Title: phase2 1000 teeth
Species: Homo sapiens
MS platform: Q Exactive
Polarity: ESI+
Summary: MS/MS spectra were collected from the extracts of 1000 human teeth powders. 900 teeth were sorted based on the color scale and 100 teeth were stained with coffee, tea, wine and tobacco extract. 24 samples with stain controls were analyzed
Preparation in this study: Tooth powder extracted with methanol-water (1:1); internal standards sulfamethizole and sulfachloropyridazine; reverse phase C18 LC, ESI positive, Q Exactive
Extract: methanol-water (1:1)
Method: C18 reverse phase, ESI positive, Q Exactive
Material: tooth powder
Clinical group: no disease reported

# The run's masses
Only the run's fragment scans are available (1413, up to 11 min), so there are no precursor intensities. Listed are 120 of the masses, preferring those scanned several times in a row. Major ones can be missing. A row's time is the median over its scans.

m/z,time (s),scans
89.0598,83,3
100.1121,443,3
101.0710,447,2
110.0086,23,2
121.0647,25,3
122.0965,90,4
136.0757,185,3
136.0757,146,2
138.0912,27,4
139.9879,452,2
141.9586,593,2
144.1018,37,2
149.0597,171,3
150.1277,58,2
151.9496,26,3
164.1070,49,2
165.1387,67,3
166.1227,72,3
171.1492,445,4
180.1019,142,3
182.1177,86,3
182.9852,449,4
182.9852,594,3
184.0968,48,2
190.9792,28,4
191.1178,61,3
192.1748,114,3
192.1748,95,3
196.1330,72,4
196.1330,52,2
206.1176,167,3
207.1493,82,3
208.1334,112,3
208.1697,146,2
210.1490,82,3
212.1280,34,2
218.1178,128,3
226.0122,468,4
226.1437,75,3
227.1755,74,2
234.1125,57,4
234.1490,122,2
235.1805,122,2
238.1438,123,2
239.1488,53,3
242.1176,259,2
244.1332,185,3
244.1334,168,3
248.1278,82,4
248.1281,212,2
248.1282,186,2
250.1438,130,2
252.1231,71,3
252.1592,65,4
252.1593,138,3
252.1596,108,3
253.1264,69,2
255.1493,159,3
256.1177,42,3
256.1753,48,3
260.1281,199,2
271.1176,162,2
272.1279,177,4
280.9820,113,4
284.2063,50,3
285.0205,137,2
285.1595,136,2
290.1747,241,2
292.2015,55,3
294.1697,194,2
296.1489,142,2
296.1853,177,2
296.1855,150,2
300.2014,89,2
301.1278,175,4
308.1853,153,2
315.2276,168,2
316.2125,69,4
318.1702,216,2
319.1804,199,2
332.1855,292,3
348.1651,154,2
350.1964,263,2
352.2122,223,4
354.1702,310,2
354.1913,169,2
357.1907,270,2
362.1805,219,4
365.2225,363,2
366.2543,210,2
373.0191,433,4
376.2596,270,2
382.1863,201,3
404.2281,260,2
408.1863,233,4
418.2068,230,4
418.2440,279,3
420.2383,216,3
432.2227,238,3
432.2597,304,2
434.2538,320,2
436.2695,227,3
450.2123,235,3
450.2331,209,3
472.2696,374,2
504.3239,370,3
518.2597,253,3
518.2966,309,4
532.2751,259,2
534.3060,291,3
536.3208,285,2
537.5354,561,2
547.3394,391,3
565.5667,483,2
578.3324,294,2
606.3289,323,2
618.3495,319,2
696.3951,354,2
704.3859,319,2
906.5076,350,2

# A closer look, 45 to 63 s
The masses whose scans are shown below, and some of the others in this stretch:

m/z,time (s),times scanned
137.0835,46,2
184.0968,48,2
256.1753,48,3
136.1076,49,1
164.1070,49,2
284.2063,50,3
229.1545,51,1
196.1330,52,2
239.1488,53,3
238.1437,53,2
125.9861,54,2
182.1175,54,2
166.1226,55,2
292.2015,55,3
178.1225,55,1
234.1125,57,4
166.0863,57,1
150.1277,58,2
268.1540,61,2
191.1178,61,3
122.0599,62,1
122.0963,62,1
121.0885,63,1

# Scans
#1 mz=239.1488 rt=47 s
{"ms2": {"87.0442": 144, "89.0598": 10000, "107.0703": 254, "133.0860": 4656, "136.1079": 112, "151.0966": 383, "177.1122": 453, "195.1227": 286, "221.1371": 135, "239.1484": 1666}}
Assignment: The ion is C10H23O6+. Confidence 1.00. Likely class: Organooxygen compounds. May be an in-source fragment.
Peaks: 89.0598 C4H9O2+; 133.0860 C6H13O3+; 177.1122 C8H17O4+ (loss of C2H6O2); 239.1484 C10H23O6+ precursor

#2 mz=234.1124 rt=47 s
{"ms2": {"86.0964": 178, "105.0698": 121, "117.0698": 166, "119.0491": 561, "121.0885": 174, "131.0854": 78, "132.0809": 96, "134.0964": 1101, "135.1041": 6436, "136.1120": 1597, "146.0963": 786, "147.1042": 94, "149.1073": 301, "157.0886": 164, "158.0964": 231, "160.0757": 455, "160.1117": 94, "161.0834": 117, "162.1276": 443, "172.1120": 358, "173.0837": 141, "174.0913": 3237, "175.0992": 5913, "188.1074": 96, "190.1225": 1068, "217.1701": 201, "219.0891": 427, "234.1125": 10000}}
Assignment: The ion is C13H16NO3+. Confidence 0.99.
Peaks: 119.0491 C8H7O+; 134.0964 C9H12N+; 135.1041 C9H13N+•; 136.1120 C9H14N+ (loss of C4H2O3); 146.0963 C10H12N+ (loss of C3H4O3); 160.0757 C10H10NO+ (loss of C3H6O2); 162.1276 C11H16N+ (loss of C2O3); 172.1120 C12H14N+ (loss of CH2O3); 174.0913 C11H12NO+ (loss of C2H4O2); 175.0992 C11H13NO+•; 190.1225 C12H16NO+ (loss of CO2); 234.1125 C13H16NO3+ precursor

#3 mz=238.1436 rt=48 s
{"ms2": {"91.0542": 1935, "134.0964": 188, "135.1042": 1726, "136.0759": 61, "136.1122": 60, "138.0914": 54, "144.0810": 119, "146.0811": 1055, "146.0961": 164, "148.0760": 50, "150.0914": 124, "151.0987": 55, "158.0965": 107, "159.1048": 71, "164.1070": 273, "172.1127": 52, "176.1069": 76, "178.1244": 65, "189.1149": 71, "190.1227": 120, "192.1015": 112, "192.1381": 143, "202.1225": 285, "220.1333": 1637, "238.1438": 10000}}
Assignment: Likely formula C13H19NO3 ([M+H]+, ion C13H20NO3+). Confidence 0.73.
Chance of each structure for C13H19NO3 [M+H]+: 1-benzyl-5-(hydroxymethyl)piperidine-3,4-diol, OCC1CN(Cc2ccccc2)CC(O)C1O, p=32%; 1-benzyl-2-(hydroxymethyl)-5-methylpyrrolidine-3,4-diol, CC1C(O)C(O)C(CO)N1Cc1ccccc1, p=7%; 1-benzyl-2-(hydroxymethyl)piperidine-3,4-diol, OCC1C(O)C(O)CCN1Cc1ccccc1, p=5%; none of these, p=56%
Peaks: 91.0542 C7H7+; 134.0964 C9H12N+; 135.1042 C9H13N+•; 144.0810 C10H10N+; 146.0811 C6H12NO3+ (loss of C7H8); 146.0961 C10H12N+ (loss of C3H8O3); 150.0914 C9H12NO+ (loss of C4H8O2); 158.0965 C11H12N+; 164.1070 C10H14NO+ (loss of C3H6O2); 190.1227 C12H16NO+ (loss of CH4O2); 192.1015 C11H14NO2+ (loss of C2H6O); 192.1381 C12H18NO+ (loss of CH2O2); 202.1225 C13H16NO+ (loss of 2 H2O); 220.1333 C13H18NO2+ (loss of H2O); 238.1438 C13H20NO3+ precursor

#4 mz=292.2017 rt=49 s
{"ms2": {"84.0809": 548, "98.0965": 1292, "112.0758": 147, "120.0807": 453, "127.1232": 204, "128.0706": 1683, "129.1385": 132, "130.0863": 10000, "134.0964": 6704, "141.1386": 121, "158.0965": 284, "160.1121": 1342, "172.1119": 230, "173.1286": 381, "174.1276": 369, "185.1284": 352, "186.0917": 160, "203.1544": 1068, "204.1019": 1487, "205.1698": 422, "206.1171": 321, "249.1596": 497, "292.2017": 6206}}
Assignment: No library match. Tentative formulas, best first: C16H26N3O2+, score 0.61. Assuming C16H26N3O2+: assigned ions: 249.1596 C14H21N2O2+, 205.1698 C13H21N2+, 204.1019 C12H14NO2+, 203.1544 C13H19N2+, 160.1121 C11H14N+, 134.0964 C9H12N+, 130.0863 C6H12NO2+, 128.0706 C6H10NO2+, 120.0807 C8H10N+, 98.0965 C6H12N+, 84.0809 C5H10N+.

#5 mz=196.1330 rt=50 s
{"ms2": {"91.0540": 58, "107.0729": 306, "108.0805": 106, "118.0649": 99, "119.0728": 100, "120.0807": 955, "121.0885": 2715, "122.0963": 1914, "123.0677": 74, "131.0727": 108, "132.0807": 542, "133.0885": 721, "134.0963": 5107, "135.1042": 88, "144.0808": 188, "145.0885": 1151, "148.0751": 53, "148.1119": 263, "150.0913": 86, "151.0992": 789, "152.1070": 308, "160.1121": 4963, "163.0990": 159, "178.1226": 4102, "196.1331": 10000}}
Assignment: C11H17NO2, [M+H]+: 2,2'-[(4-Methylphenyl)imino]diethanol or an isomer (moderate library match). Cc1ccc(N(CCO)CCO)cc1.
Peaks: 91.0540 C7H7+; 108.0805 C7H10N+ (loss of C4H8O2); 118.0649 C8H8N+; 120.0807 C8H10N+ (loss of C3H8O2); 132.0807 C9H10N+; 134.0963 C9H12N+ (loss of C2H6O2); 144.0808 C10H10N+; 145.0885 C10H11N+•; 150.0913 C9H12NO+ (loss of C2H6O); 151.0992 C9H13NO+•; 152.1070 C9H14NO+ (loss of C2H4O); 160.1121 C11H14N+ (loss of 2 H2O); 178.1226 C11H16NO+ (loss of H2O); 196.1331 C11H18NO2+ precursor

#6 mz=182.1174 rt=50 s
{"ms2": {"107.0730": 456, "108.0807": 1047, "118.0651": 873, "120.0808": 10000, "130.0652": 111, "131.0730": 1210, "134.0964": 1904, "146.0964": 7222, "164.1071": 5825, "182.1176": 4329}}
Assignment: Likely formula C10H15NO2 ([M+H]+, ion C10H16NO2+). Confidence 0.99.
Peaks: 108.0807 C7H10N+ (loss of C3H6O2); 118.0651 C8H8N+; 120.0808 C8H10N+ (loss of C2H6O2); 131.0730 C9H9N+•; 134.0964 C9H12N+ (loss of CH4O2); 146.0964 C10H12N+ (loss of 2 H2O); 164.1071 C10H14NO+ (loss of H2O); 182.1176 C10H16NO2+ precursor

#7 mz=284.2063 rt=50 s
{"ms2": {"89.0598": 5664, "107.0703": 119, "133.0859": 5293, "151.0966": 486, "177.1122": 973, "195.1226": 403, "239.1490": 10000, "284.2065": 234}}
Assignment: Tentatively 3,6,9,12,15-Pentaoxaheptadecan-1-ol, CCOCCOCCOCCOCCOCCO (C12H26O6, [M+NH4]+). Confidence 0.55. Likely class: Organooxygen compounds.
Chance of each structure for C12H26O6 [M+NH4]+: 3,6,9,12,15-Pentaoxaheptadecan-1-ol, CCOCCOCCOCCOCCOCCO, p=55%; none of these, p=45%
Peaks: 89.0598 C4H9O2+; 133.0859 C6H13O3+; 151.0966 C6H15O4+; 195.1226 C8H19O5+ (loss of C4H11NO); 239.1490 C10H23O6+ (loss of C2H7N); 284.2065 C12H30NO6+ precursor

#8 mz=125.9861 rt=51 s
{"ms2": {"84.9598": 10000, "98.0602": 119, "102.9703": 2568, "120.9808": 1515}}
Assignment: Probably not a sample metabolite as such: calcium adduct ion, CaC3H4NO2+. Confidence 0.65.

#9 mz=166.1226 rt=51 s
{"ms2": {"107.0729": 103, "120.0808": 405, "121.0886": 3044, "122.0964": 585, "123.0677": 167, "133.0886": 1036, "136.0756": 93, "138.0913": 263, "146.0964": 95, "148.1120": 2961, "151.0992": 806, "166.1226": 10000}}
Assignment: The ion is C10H16NO+. Confidence 1.00.
Peaks: 120.0808 C8H10N+ (loss of C2H6O); 121.0886 C8H11N+•; 122.0964 C8H12N+ (loss of C2H4O); 138.0913 C8H12NO+ (loss of C2H4); 148.1120 C10H14N+ (loss of H2O); 151.0992 C9H13NO+•; 166.1226 C10H16NO+ precursor

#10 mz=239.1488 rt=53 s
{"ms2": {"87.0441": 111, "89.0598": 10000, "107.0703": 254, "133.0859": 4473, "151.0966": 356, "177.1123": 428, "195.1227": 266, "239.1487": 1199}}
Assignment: The ion is C10H23O6+. Confidence 1.00. Likely class: Organooxygen compounds. May be an in-source fragment.
Peaks: 89.0598 C4H9O2+; 133.0859 C6H13O3+; 177.1123 C8H17O4+ (loss of C2H6O2); 239.1487 C10H23O6+ precursor

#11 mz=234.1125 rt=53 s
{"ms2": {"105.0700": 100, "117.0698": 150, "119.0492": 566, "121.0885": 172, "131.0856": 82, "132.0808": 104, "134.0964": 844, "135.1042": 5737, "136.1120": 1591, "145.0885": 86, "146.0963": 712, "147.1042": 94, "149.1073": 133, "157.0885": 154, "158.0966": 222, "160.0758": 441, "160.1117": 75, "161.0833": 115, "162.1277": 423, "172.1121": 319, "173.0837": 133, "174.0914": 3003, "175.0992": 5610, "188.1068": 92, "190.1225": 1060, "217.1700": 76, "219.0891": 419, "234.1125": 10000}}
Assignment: The ion is C13H16NO3+. Confidence 0.99.
Peaks: 119.0492 C8H7O+; 134.0964 C9H12N+; 135.1042 C9H13N+•; 136.1120 C9H14N+ (loss of C4H2O3); 146.0963 C10H12N+ (loss of C3H4O3); 160.0758 C10H10NO+ (loss of C3H6O2); 162.1277 C11H16N+ (loss of C2O3); 172.1121 C12H14N+ (loss of CH2O3); 174.0914 C11H12NO+ (loss of C2H4O2); 175.0992 C11H13NO+•; 190.1225 C12H16NO+ (loss of CO2); 234.1125 C13H16NO3+ precursor

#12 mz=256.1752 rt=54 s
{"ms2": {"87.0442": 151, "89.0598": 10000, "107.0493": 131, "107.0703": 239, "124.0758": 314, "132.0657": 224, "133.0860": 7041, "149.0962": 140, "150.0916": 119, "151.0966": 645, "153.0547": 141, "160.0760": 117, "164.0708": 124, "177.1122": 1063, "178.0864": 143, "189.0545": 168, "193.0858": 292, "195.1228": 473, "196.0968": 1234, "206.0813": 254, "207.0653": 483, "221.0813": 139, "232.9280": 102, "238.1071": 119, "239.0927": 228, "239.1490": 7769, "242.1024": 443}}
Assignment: pentaethylene glycol, OCCOCCOCCOCCOCCO; C10H22O6, [M+NH4]+. No standard was run. Confidence 0.90. Likely class: Organooxygen compounds.
Chance of each structure for C10H22O6 [M+NH4]+: pentaethylene glycol, OCCOCCOCCOCCOCCO, p=90%; none of these, p=10%
Peaks: 89.0598 C4H9O2+ (piece *CCOCCO); 133.0860 C6H13O3+ (piece *CCOCCOCCO); 151.0966 C6H15O4+ (piece *OCCOCCOCCO); 177.1122 C8H17O4+ (piece *CCOCCOCCOCCO); 195.1228 C8H19O5+ (piece *OCCOCCOCCOCCO); 239.1490 C10H23O6+ (loss of NH3)

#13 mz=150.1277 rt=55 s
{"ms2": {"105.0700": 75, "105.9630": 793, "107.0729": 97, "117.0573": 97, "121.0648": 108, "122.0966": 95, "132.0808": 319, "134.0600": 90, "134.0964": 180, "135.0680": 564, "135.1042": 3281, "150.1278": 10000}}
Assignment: The ion is C10H16N+. A better scan would help confirm this. Confidence 0.90.
Peaks: 134.0964 C9H12N+ (loss of CH4); 135.1042 C9H13N+•; 150.1278 C10H16N+ precursor

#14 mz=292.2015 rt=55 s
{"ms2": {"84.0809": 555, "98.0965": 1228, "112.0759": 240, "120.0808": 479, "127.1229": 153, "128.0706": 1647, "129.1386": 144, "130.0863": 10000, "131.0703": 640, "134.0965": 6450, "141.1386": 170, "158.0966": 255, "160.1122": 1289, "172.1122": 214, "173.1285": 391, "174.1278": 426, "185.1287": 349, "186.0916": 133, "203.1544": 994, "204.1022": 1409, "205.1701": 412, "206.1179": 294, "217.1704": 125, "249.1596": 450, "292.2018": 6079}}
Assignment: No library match. Tentative formulas, best first: C16H26N3O2+, score 0.50. Assuming C16H26N3O2+: assigned product ions: 249.1596 C14H21N2O2+, 205.1701 C13H21N2+, 204.1022 C12H14NO2+, 203.1544 C13H19N2+, 174.1278 C12H16N+, 160.1122 C11H14N+, 134.0965 C9H12N+, 130.0863 C6H12NO2+, 128.0706 C6H10NO2+, 120.0808 C8H10N+, 98.0965 C6H12N+, 84.0809 C5H10N+.

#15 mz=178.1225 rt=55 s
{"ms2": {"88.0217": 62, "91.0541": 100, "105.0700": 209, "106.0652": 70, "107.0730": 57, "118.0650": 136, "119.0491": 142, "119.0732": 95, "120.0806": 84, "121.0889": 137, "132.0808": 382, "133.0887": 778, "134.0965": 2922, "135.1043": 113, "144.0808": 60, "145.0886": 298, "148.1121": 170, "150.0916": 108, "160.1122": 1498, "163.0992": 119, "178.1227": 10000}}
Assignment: Elutes with scan 5, and the two masses fit one molecule, C11H17NO2, as [M+H]+ there and [M+H-H2O]+ here. So this ion is probably C11H16NO+.
Peaks: 105.0700 C8H9+ (loss of C3H7NO); 118.0650 C8H8N+ (loss of C3H8O); 119.0491 C8H7O+ (loss of C3H9N); 132.0808 C9H10N+ (loss of C2H6O); 134.0965 C9H12N+ (loss of C2H4O); 145.0886 C10H11N+•; 148.1121 C10H14N+ (loss of CH2O); 160.1122 C11H14N+ (loss of H2O); 178.1227 C11H16NO+ precursor

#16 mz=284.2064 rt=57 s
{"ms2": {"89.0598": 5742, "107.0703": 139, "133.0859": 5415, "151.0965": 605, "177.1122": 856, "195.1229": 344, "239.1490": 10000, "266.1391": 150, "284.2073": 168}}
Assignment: Tentatively 3,6,9,12,15-Pentaoxaheptadecan-1-ol, CCOCCOCCOCCOCCOCCO (C12H26O6, [M+NH4]+). Confidence 0.55. Likely class: Organooxygen compounds.
Chance of each structure for C12H26O6 [M+NH4]+: 3,6,9,12,15-Pentaoxaheptadecan-1-ol, CCOCCOCCOCCOCCOCCO, p=55%; none of these, p=45%
Peaks: 89.0598 C4H9O2+; 133.0859 C6H13O3+; 151.0965 C6H15O4+; 239.1490 C10H23O6+ (loss of C2H7N); 284.2073 C12H30NO6+ precursor

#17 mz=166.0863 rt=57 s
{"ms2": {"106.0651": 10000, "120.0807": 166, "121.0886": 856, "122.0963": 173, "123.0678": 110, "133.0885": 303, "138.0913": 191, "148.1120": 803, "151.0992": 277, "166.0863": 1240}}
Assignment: Likely formula C9H11NO2 ([M+H]+, ion C9H12NO2+). Confidence 0.92.
Chance of each structure for C9H11NO2 [M+H]+: 3-(4-Aminophenyl)propionic acid, Nc1ccc(CCC(=O)O)cc1, p=28%; none of these, p=72%
Peaks: 106.0651 C7H8N+ (loss of C2H4O2); 166.0863 C9H12NO2+ precursor

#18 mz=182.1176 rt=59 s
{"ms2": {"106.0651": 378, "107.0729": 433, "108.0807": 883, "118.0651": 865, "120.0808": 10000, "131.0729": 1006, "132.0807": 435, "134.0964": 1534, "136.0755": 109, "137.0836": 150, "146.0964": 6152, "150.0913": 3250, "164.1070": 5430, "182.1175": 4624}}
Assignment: Likely formula C10H15NO2 ([M+H]+, ion C10H16NO2+). Confidence 0.99.
Peaks: 108.0807 C7H10N+ (loss of C3H6O2); 118.0651 C8H8N+; 120.0808 C8H10N+ (loss of C2H6O2); 131.0729 C9H9N+•; 132.0807 C9H10N+; 134.0964 C9H12N+ (loss of CH4O2); 146.0964 C10H12N+ (loss of 2 H2O); 150.0913 C9H12NO+ (loss of CH4O); 164.1070 C10H14NO+ (loss of H2O); 182.1175 C10H16NO2+ precursor

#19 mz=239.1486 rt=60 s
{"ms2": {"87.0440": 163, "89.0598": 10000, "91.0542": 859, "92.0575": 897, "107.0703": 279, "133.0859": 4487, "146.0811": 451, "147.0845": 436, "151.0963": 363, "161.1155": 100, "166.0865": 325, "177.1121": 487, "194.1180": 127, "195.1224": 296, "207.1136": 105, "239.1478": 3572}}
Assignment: Comes out with scan 12, and together they fit one molecule, C10H22O6, as [M+NH4]+ there and [M+H]+ here. The ion is then C10H23O6+.
Peaks: 89.0598 C4H9O2+; 91.0542 C7H7+; 133.0859 C6H13O3+; 177.1121 C8H17O4+ (loss of C2H6O2); 239.1478 C10H23O6+ precursor

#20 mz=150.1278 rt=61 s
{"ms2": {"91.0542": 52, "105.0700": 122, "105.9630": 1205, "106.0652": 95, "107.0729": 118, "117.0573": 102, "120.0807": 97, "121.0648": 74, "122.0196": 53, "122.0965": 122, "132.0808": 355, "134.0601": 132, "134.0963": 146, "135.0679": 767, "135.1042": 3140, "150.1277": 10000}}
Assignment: The ion is C10H16N+. Confidence 0.92.
Peaks: 134.0963 C9H12N+ (loss of CH4); 135.1042 C9H13N+•; 150.1277 C10H16N+ precursor

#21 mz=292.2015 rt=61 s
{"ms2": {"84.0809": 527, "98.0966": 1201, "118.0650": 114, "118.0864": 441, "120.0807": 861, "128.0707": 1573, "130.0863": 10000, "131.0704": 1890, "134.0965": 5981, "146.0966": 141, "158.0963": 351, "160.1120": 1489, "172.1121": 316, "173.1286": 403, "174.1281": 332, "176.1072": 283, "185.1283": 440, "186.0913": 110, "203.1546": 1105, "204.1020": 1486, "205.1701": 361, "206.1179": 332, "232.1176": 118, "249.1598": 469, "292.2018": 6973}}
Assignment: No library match. Tentative formulas, best first: C16H26N3O2+, score 0.44. Low-mass fragments fit 160.1120 C11H14N+, 134.0965 C9H12N+, 130.0863 C6H12NO2+, 128.0707 C6H10NO2+, 120.0807 C8H10N+, 98.0966 C6H12N+, 84.0809 C5H10N+.

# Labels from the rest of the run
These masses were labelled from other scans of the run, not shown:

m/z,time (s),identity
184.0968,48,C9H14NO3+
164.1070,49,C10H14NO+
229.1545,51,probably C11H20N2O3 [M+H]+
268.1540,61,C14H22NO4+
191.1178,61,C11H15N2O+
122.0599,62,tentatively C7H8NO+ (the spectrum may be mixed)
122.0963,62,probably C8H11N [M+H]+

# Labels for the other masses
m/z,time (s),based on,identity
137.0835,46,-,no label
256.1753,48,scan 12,"pentaethylene glycol, C10H22O6 [M+NH4]+, usually a lab contaminant"
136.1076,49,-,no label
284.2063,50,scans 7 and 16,"tentatively 3,6,9,12,15-Pentaoxaheptadecan-1-ol, C12H26O6 [M+NH4]+, usually a lab contaminant"
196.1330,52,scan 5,"tentatively 2,2'-[(4-Methylphenyl)imino]diethanol or an isomer, C11H17NO2 [M+H]+, usually a lab contaminant"
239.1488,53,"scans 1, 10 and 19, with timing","probably [M+H]+ of the molecule that gives 256.1753 (pentaethylene glycol), usually a lab contaminant"
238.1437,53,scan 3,probably C13H19NO3 [M+H]+
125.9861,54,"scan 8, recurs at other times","probably a calcium adduct ion (perhaps background, or a peak's tail)"
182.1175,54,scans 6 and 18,probably C10H15NO2 [M+H]+
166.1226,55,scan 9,C10H16NO+
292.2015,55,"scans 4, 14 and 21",no label
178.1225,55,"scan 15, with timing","probably [M+H-H2O]+ of the molecule that gives 196.1330 (tentatively 2,2'-[(4-Methylphenyl)imino]diethanol or an isomer), usually a lab contaminant"
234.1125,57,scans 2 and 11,C13H16NO3+
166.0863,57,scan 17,probably C9H11NO2 [M+H]+
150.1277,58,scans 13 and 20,probably C10H16N+
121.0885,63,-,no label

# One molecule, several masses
- At 48 s, 2 masses probably come from one molecule, pentaethylene glycol (C10H22O6), usually a lab contaminant: 256.1753 [M+NH4]+ and 239.1488 [M+H]+.
- At 52 s, 2 masses probably come from one molecule, tentatively 2,2'-[(4-Methylphenyl)imino]diethanol or an isomer (C11H17NO2), usually a lab contaminant: 196.1330 [M+H]+ and 178.1225 [M+H-H2O]+.